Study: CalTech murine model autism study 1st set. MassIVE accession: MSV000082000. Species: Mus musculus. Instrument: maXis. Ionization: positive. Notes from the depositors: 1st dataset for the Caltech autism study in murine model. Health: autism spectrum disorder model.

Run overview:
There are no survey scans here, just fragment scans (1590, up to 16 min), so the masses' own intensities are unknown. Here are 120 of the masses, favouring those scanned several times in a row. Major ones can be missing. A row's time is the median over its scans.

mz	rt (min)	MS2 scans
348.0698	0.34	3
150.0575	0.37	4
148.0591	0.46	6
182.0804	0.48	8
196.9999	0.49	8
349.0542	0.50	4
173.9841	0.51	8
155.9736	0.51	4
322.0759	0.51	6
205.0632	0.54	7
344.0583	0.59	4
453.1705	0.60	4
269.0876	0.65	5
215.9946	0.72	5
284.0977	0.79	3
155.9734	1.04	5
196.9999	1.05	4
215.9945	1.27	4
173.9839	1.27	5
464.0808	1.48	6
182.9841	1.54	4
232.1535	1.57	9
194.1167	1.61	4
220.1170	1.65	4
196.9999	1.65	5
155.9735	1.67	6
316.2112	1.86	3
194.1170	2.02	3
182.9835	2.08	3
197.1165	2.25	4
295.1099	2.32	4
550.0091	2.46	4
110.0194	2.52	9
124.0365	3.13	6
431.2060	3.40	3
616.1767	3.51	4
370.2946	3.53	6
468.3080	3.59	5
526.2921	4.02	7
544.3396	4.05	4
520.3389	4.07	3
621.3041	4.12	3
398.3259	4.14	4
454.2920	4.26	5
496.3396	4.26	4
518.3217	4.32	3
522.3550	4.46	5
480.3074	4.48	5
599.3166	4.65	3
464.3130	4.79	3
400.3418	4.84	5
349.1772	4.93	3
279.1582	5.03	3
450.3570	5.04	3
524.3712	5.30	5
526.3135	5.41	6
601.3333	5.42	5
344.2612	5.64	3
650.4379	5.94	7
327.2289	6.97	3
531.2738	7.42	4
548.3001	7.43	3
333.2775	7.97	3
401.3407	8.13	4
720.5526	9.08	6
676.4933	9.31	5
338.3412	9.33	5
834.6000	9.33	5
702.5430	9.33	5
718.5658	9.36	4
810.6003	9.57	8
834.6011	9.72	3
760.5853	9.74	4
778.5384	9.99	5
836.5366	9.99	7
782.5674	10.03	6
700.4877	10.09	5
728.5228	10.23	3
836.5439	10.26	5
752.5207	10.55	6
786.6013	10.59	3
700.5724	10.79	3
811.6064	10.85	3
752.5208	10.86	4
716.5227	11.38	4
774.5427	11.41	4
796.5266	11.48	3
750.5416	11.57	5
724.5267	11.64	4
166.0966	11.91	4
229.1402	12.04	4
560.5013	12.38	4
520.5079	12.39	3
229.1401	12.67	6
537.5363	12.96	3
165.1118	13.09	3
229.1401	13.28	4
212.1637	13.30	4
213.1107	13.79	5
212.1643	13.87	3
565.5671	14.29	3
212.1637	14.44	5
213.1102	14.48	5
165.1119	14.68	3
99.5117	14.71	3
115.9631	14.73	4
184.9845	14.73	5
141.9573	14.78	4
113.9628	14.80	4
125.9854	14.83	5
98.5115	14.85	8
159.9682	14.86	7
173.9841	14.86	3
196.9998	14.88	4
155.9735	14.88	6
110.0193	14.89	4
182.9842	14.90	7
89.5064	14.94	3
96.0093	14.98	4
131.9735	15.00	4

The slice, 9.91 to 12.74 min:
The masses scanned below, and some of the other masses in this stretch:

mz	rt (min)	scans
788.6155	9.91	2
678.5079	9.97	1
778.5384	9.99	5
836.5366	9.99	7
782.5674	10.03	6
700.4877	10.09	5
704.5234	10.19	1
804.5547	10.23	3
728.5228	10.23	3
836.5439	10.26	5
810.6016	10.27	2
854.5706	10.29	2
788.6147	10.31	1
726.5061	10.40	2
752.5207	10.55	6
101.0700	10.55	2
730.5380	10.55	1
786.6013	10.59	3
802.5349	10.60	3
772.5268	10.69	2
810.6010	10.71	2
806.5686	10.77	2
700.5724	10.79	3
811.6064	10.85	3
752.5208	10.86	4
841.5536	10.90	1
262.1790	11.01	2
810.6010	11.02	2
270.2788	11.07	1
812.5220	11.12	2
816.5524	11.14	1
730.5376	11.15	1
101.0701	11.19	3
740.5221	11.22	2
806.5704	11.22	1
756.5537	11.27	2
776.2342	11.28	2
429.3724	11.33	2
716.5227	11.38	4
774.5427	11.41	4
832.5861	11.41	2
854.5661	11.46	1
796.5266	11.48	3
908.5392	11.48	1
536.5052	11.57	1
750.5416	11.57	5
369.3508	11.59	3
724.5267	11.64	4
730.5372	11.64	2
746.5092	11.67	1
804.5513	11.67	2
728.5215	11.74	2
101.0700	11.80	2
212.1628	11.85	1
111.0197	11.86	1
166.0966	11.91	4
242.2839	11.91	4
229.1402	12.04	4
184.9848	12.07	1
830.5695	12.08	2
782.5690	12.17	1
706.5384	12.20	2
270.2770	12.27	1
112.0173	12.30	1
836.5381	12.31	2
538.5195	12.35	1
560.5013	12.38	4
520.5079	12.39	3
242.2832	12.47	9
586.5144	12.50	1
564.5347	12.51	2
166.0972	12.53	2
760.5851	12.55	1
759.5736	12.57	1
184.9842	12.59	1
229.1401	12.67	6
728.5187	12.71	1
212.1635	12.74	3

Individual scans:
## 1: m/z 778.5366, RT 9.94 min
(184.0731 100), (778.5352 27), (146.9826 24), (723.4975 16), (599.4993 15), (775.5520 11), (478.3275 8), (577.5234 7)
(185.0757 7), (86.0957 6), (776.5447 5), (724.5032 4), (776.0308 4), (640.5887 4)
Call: Likely formula C44H76NO8P ([M+H]+, ion C44H77NO8P+). Confidence 0.92. Likely class: Glycerophospholipids.
Peak assignments: 86.0957 C5H12N+ | 146.9826 C4H4O4P+ | 184.0731 C5H15NO4P+ | 478.3275 C24H49NO6P+ | 599.4993 C39H67O4+ | 723.4975 C44H70NO5P+• | 778.5352 C44H77NO8P+ (precursor)

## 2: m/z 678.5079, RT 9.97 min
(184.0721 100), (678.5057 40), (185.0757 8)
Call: [M+H]+ of PC 28:0, C36H72NO8P (rule-based lipid annotation).
Peak assignments: 184.0721 C5H15NO4P+ | 678.5057 C36H73NO8P+ (precursor)

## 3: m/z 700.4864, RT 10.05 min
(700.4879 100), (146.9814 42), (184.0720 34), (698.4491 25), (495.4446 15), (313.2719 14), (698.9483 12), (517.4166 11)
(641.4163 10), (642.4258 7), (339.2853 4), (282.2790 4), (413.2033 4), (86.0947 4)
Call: Probably PC 28:0, C36H72NO8P, as [M+Na]+. Confidence 0.72.
Peak assignments: 146.9814 C2H5NaO4P+ | 282.2790 C18H36NO+ | 313.2719 C19H37O3+ | 339.2853 C19H40NaO3+ | 413.2033 C19H35NaO6P+ | 641.4163 C33H63NaO8P+ | 700.4879 C36H72NNaO8P+ (precursor)

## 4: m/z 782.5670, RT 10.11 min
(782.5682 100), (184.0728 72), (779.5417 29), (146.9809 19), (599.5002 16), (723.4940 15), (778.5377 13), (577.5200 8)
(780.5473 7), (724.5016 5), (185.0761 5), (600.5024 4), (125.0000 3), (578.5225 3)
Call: Composition C42H82NNaO8P+; not identified further. Confidence 0.97. Likely class: Glycerophospholipids.
Peak assignments: 146.9809 C2H5NaO4P+ | 723.4940 C39H73NaO8P+ | 782.5682 C42H82NNaO8P+ (precursor)

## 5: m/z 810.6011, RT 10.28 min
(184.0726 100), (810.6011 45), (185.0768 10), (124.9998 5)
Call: Best ion formula, uncertain: C44H86NNaO8P+. Another ion of the same compound would help confirm this. Confidence 0.81.

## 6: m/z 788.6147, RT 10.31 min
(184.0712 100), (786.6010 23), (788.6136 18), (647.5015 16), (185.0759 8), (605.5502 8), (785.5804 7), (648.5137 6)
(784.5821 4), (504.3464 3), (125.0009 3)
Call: Level 3: PC 36:1 | C44H86NO8P | [M+H]+. Sum composition; the individual chains are not resolved.
Peak assignments: 184.0712 C5H15NO4P+ | 647.5015 C36H72O7P+ | 788.6136 C44H87NO8P+ (precursor)

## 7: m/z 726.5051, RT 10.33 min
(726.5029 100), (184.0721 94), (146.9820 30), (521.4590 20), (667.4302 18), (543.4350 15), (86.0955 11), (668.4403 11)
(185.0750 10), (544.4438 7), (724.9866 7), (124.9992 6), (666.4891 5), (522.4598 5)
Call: Tentatively the lipid PC 32:4 (C40H72NO8P, [M+H]+). This scan alone may not settle the call. Confidence 0.67.
Peak assignments: 86.0955 C5H12N+ | 124.9992 C2H6O4P+ | 184.0721 C5H15NO4P+ | 521.4590 C36H59NO+• | 543.4350 C35H59O4+ | 544.4438 C31H63NO4P+ | 667.4302 C37H64O8P+ | 668.4403 C37H65O8P+• | 726.5029 C40H73NO8P+ (precursor)

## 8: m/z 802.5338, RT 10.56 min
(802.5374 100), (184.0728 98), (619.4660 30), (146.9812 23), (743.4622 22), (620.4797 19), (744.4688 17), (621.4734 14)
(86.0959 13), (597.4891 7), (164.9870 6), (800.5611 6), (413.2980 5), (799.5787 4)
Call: Best ion formula, uncertain: C44H78NNaO8P+. Confidence 0.61. Likely class: Glycerophospholipids.
Peak assignments: 86.0959 C5H12N+ | 146.9812 C2H5NaO4P+ | 743.4622 C41H69NaO8P+ | 744.4688 C41H70NaO8P+• | 802.5374 C44H78NNaO8P+ (precursor)

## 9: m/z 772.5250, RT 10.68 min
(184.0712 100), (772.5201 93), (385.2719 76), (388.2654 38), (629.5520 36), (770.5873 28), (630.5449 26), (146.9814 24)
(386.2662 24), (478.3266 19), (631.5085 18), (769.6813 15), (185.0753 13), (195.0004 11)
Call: Best ion formula, uncertain: C45H75NO7P+. Confidence 0.58. Likely class: Glycerophospholipids.
Peak assignments: 184.0712 C5H15NO4P+ | 629.5520 C44H71NO+• | 630.5449 C40H72NO4+ | 631.5085 C43H67O3+ | 772.5201 C45H75NO7P+ (precursor)

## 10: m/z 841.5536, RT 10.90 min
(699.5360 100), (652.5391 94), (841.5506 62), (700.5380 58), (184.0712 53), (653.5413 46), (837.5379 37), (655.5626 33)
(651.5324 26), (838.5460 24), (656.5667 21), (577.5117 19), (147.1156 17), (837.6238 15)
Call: Best ion formula, uncertain: C49H79NO8P+. What was isolated is the M+1 isotope of that ion.

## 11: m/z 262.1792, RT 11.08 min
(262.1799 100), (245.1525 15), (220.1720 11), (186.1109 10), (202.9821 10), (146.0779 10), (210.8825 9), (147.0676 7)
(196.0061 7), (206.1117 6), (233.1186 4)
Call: Best ion formula, uncertain: C16H24NO2+.

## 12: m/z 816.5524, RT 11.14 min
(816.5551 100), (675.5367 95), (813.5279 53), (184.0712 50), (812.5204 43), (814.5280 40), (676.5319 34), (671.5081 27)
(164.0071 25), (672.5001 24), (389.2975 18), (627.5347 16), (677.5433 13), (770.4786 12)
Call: Best ion formula, uncertain: C47H79NO8P+.

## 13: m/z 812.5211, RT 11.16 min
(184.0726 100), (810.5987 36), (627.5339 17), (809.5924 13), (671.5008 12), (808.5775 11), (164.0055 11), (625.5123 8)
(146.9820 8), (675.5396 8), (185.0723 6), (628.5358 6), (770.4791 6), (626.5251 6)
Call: Best ion formula, uncertain: C45H76NNaO8P+. Confidence 0.87. Likely class: Glycerophospholipids. This scan alone may not settle the call.
Peak assignments: 146.9820 C2H5NaO4P+

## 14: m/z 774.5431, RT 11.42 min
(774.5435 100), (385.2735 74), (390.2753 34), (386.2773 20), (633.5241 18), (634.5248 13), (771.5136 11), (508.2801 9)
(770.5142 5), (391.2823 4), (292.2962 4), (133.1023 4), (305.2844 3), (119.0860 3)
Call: Level 3: C45H76NO7P | [M+H]+ | PE O-40:8 or isomer. Only the total of carbons and double bonds is known.
Peak assignments: 385.2735 C25H37O3+ | 508.2801 C27H43NO6P+ | 774.5435 C45H77NO7P+ (precursor)

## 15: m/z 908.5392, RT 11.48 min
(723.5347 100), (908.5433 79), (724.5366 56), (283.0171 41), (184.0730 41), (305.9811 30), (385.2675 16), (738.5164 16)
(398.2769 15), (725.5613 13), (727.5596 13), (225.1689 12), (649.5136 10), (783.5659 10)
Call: Best ion formula, uncertain: C50H80NNaO10P+. Confidence 0.56.
Peak assignments: 283.0171 C6H13NaO9P+ | 398.2769 C20H42NNaO3P+ | 908.5433 C50H80NNaO10P+ (precursor)

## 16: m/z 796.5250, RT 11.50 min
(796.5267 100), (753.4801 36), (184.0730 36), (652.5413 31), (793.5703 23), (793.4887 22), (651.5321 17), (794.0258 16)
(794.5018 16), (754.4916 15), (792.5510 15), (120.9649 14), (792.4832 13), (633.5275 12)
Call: Comes out with scan 14, and the two masses fit one molecule, C45H76NO7P, as [M+H]+ there and [M+Na]+ here. The ion is then C45H76NNaO7P+.

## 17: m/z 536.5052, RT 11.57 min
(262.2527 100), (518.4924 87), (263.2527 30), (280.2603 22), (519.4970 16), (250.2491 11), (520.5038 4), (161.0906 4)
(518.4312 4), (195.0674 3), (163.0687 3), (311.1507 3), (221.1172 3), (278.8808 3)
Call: Tentatively the lipid Cer 34:2;O2 (C34H65NO3, [M+H]+). Confidence 0.51.
Peak assignments: 262.2527 C18H32N+ | 280.2603 C18H34NO+ | 518.4924 C34H64NO2+

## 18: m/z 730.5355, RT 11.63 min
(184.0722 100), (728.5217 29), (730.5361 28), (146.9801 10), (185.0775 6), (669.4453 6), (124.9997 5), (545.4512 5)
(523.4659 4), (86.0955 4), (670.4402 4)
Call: Likely formula C40H76NO8P ([M+H]+, ion C40H77NO8P+). Confidence 0.95. Likely class: Glycerophospholipids.
Peak assignments: 124.9997 C2H6O4P+ | 184.0722 C5H15NO4P+ | 545.4512 C35H61O4+ | 730.5361 C40H77NO8P+ (precursor)

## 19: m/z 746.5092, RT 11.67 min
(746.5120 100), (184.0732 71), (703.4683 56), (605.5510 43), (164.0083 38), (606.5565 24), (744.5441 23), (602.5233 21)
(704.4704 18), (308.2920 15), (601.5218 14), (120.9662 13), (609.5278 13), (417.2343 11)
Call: The ion is best explained as C43H73NO7P+.
Peak assignments: 184.0732 C5H15NO4P+ | 308.2920 C20H38NO+ | 606.5565 C42H72NO+ | 703.4683 C41H68O7P+ | 746.5120 C43H73NO7P+ (precursor)

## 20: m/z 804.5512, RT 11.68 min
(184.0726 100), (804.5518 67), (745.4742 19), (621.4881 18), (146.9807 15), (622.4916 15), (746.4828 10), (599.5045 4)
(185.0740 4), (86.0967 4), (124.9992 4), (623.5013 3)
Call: Lipid PC 38:7 (C46H78NO8P, [M+H]+); chains and positions are not fixed. Confidence 0.94.
Peak assignments: 184.0726 C5H15NO4P+ | 745.4742 C43H70O8P+ | 804.5518 C46H79NO8P+ (precursor)

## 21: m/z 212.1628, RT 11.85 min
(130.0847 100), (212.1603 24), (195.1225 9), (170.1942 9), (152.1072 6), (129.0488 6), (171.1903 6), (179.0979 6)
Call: Likely formula C12H21NO2 ([M+H]+, ion C12H22NO2+). Confidence 0.84.
Peak assignments: 130.0847 C6H12NO2+ | 152.1072 C9H14NO+
Ranked candidates for C12H21NO2 [M+H]+: 1-(cyclohexylamino)cyclopentane-1-carboxylic acid, O=C(O)C1(NC2CCCCC2)CCCC1 0.14 | cyclohexyl piperidine-2-carboxylate, O=C(OC1CCCCC1)C1CCCCN1 0.04 | cyclohexyl piperidine-1-carboxylate, O=C(OC1CCCCC1)N1CCCCC1 0.04 | other 0.78

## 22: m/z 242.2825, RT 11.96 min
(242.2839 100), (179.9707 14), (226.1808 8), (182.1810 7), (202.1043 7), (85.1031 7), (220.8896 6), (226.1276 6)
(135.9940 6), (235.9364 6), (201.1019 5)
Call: Best ion formula, uncertain: C16H36N+. This scan alone may not settle the call.

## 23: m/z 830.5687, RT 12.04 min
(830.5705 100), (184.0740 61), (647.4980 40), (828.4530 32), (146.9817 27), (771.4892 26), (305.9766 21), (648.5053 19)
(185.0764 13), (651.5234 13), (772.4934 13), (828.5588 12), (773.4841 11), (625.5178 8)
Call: Tentatively the lipid PC 40:8 (C48H80NO8P, [M+H]+). Confidence 0.58.
Peak assignments: 625.5178 C41H69O4+ | 771.4892 C45H72O8P+ | 830.5705 C48H81NO8P+ (precursor)

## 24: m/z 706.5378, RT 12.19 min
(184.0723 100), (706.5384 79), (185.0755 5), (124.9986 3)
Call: Likely formula C38H76NO8P ([M+H]+, ion C38H77NO8P+). Confidence 1.00. Likely class: Glycerophospholipids.
Peak assignments: 184.0723 C5H15NO4P+ | 706.5384 C38H77NO8P+ (precursor)

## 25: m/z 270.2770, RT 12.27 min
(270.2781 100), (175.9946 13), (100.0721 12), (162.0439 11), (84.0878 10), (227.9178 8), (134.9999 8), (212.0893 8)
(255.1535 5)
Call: Best ion formula, uncertain: C17H36NO+. This scan alone may not settle the call.

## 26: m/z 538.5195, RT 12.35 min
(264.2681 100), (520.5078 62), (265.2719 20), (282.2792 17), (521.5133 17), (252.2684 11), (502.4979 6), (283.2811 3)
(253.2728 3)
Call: Level 3: Cer 18:1;O2/16:0 | C34H67NO3 | [M+H]+. Double-bond positions are not determined.
Peak assignments: 252.2684 C17H34N+ | 264.2681 C18H34N+ | 282.2792 C18H36NO+ | 502.4979 C34H64NO+ | 520.5078 C34H66NO2+

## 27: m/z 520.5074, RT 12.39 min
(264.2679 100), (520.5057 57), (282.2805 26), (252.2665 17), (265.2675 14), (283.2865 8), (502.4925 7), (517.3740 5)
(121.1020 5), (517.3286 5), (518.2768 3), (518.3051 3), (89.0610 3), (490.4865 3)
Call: Elutes with scan 26, and the two masses fit one molecule, C34H67NO3, as [M+H]+ there and [M+H-H2O]+ here. That would make the ion C34H66NO2+.
Peak assignments: 252.2665 C17H34N+ | 264.2679 C18H34N+ | 502.4925 C34H64NO+ | 520.5057 C34H66NO2+ (precursor)

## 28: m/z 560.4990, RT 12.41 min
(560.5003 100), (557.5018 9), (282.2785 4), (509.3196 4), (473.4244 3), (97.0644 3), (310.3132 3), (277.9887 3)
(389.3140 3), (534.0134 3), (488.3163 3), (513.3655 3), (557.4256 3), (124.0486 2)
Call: Elutes with scan 26, and together they fit one molecule, C34H67NO3, as [M+H]+ there and [M+Na]+ here. So this ion is probably C34H67NNaO3+.

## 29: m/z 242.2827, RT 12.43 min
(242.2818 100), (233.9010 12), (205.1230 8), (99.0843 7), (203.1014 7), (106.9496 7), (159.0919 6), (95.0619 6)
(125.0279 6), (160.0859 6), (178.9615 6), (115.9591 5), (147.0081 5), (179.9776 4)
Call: Best ion formula, uncertain: C16H36N+. This scan alone may not settle the call.

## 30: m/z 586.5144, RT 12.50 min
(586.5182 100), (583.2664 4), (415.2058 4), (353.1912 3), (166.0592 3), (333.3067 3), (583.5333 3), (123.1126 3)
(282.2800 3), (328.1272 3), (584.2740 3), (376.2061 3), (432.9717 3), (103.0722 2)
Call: Composition C36H69NNaO3+; not identified further. Another ion of the same compound would help confirm this.

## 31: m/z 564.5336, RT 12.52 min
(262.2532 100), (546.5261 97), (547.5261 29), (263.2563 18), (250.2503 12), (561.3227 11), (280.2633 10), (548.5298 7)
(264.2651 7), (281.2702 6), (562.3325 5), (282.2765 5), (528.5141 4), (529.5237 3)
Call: Likely formula C36H69NO3 ([M+H]+, ion C36H70NO3+). This scan alone may not settle the call. Confidence 0.89.
Peak assignments: 250.2503 C17H32N+ | 262.2532 C18H32N+ | 280.2633 C18H34NO+ | 282.2765 C18H36NO+ | 528.5141 C36H66NO+

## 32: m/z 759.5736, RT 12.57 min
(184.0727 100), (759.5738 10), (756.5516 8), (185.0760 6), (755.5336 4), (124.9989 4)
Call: Tentatively the lipid PC 34:2 (C42H80NO8P, [M+H]+). What was isolated is the M+1 isotope of that ion. Confidence 0.50.

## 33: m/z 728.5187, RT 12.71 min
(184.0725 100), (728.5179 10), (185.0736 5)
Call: Composition C38H76NNaO8P+; not identified further. Confidence 0.98. Likely class: Glycerophospholipids. Another ion of the same compound would help confirm this.

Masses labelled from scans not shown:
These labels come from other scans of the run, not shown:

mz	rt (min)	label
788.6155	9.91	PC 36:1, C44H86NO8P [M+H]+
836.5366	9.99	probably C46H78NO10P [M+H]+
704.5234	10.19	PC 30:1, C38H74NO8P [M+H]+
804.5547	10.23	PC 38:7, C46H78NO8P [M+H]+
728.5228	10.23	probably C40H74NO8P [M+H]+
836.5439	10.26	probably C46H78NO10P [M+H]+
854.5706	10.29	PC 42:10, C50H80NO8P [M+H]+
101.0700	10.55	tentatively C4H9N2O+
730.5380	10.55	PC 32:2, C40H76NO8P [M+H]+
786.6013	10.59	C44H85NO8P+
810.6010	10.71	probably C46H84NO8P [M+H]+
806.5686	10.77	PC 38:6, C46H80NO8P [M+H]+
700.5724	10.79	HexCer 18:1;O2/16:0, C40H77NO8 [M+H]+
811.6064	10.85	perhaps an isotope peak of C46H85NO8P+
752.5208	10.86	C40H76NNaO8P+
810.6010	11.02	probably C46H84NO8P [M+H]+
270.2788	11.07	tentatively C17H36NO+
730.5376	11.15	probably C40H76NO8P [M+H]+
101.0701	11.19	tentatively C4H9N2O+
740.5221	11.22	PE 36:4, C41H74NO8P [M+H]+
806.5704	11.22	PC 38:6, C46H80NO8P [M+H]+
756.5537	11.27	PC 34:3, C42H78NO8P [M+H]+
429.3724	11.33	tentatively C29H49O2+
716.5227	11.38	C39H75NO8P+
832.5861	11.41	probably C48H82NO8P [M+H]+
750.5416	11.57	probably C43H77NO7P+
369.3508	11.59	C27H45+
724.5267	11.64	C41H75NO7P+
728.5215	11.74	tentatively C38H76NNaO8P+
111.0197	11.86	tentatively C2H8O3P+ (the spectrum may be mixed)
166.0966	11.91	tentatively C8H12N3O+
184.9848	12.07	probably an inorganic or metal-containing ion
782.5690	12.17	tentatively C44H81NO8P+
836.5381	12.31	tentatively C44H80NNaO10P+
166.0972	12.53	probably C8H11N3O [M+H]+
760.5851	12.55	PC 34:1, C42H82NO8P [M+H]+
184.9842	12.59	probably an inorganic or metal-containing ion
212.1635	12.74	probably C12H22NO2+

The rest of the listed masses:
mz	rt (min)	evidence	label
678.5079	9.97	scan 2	PC 28:0, C36H72NO8P [M+H]+
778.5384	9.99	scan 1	probably C44H76NO8P [M+H]+
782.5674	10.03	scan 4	C42H82NNaO8P+
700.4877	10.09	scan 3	likely PC 28:0, C36H72NO8P [M+Na]+
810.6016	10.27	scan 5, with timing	probably [M+Na]+ of the molecule that gives 788.6147 (PC 36:1)
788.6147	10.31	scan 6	PC 36:1, C44H86NO8P [M+H]+
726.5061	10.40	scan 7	tentatively PC 32:4, C40H72NO8P [M+H]+
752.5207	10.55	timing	probably [M+Na]+ of the molecule that gives 730.5380 (PC 32:2)
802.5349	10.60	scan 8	tentatively C44H78NNaO8P+
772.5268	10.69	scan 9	tentatively C45H75NO7P+
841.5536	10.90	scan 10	perhaps an isotope peak of C49H79NO8P+
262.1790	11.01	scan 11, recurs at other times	tentatively C16H24NO2+ (perhaps background, or a peak's tail)
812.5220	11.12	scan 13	tentatively C45H76NNaO8P+
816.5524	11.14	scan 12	tentatively C47H79NO8P+
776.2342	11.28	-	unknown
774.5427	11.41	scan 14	tentatively PE O-40:8 or an isomer, C45H76NO7P [M+H]+
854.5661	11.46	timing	probably [M+Na]+ of the molecule that gives 832.5861 (C48H82NO8P)
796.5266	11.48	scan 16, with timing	probably [M+Na]+ of the molecule that gives 774.5427 (tentatively PE O-40:8 or an isomer)
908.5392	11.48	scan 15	tentatively C50H80NNaO10P+
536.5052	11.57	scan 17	tentatively Cer 34:2;O2, C34H65NO3 [M+H]+
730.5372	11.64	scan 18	probably C40H76NO8P [M+H]+
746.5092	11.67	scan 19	C43H73NO7P+
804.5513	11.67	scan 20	PC 38:7, C46H78NO8P [M+H]+
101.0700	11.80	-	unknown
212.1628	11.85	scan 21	probably C12H21NO2 [M+H]+
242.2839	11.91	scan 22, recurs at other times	tentatively C16H36N+ (perhaps background, or a peak's tail)
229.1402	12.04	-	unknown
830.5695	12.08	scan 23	tentatively PC 40:8, C48H80NO8P [M+H]+
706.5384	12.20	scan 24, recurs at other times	probably C38H76NO8P [M+H]+ (perhaps background, or a peak's tail)
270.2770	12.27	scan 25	tentatively C17H36NO+
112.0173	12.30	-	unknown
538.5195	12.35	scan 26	Cer 18:1;O2/16:0, C34H67NO3 [M+H]+
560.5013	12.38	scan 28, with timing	probably [M+Na]+ of the molecule that gives 538.5195 (Cer 18:1;O2/16:0)
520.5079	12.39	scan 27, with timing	probably [M+H-H2O]+ of the molecule that gives 538.5195 (Cer 18:1;O2/16:0)
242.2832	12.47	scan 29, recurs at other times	tentatively C16H36N+ (perhaps background, or a peak's tail)
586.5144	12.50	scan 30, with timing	probably [M+Na]+ of the molecule that gives 564.5347 (C36H69NO3)
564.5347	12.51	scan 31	probably C36H69NO3 [M+H]+
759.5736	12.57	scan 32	perhaps an isotope peak of C42H81NO8P+
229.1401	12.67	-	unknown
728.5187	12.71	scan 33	probably C38H76NNaO8P+

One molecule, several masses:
- At 10.31 min, 2 masses probably come from one molecule, PC 36:1 (C44H86NO8P): 788.6147 [M+H]+ and 810.6016 [M+Na]+.
- At 10.55 min, 2 masses probably come from one molecule, PC 32:2 (C40H76NO8P): 730.5380 [M+H]+ and 752.5207 [M+Na]+.
- At 11.41 min, 2 masses probably come from one molecule, tentatively PE O-40:8 or an isomer (C45H76NO7P): 774.5427 [M+H]+ and 796.5266 [M+Na]+.
- At 11.41 min, 2 masses probably come from one molecule, C48H82NO8P: 832.5861 [M+H]+ and 854.5661 [M+Na]+.
- At 12.35 min, 3 masses probably come from one molecule, Cer 18:1;O2/16:0 (C34H67NO3): 538.5195 [M+H]+, 560.5013 [M+Na]+ and 520.5079 [M+H-H2O]+.
- At 12.51 min, 2 masses probably come from one molecule, C36H69NO3: 564.5347 [M+H]+ and 586.5144 [M+Na]+.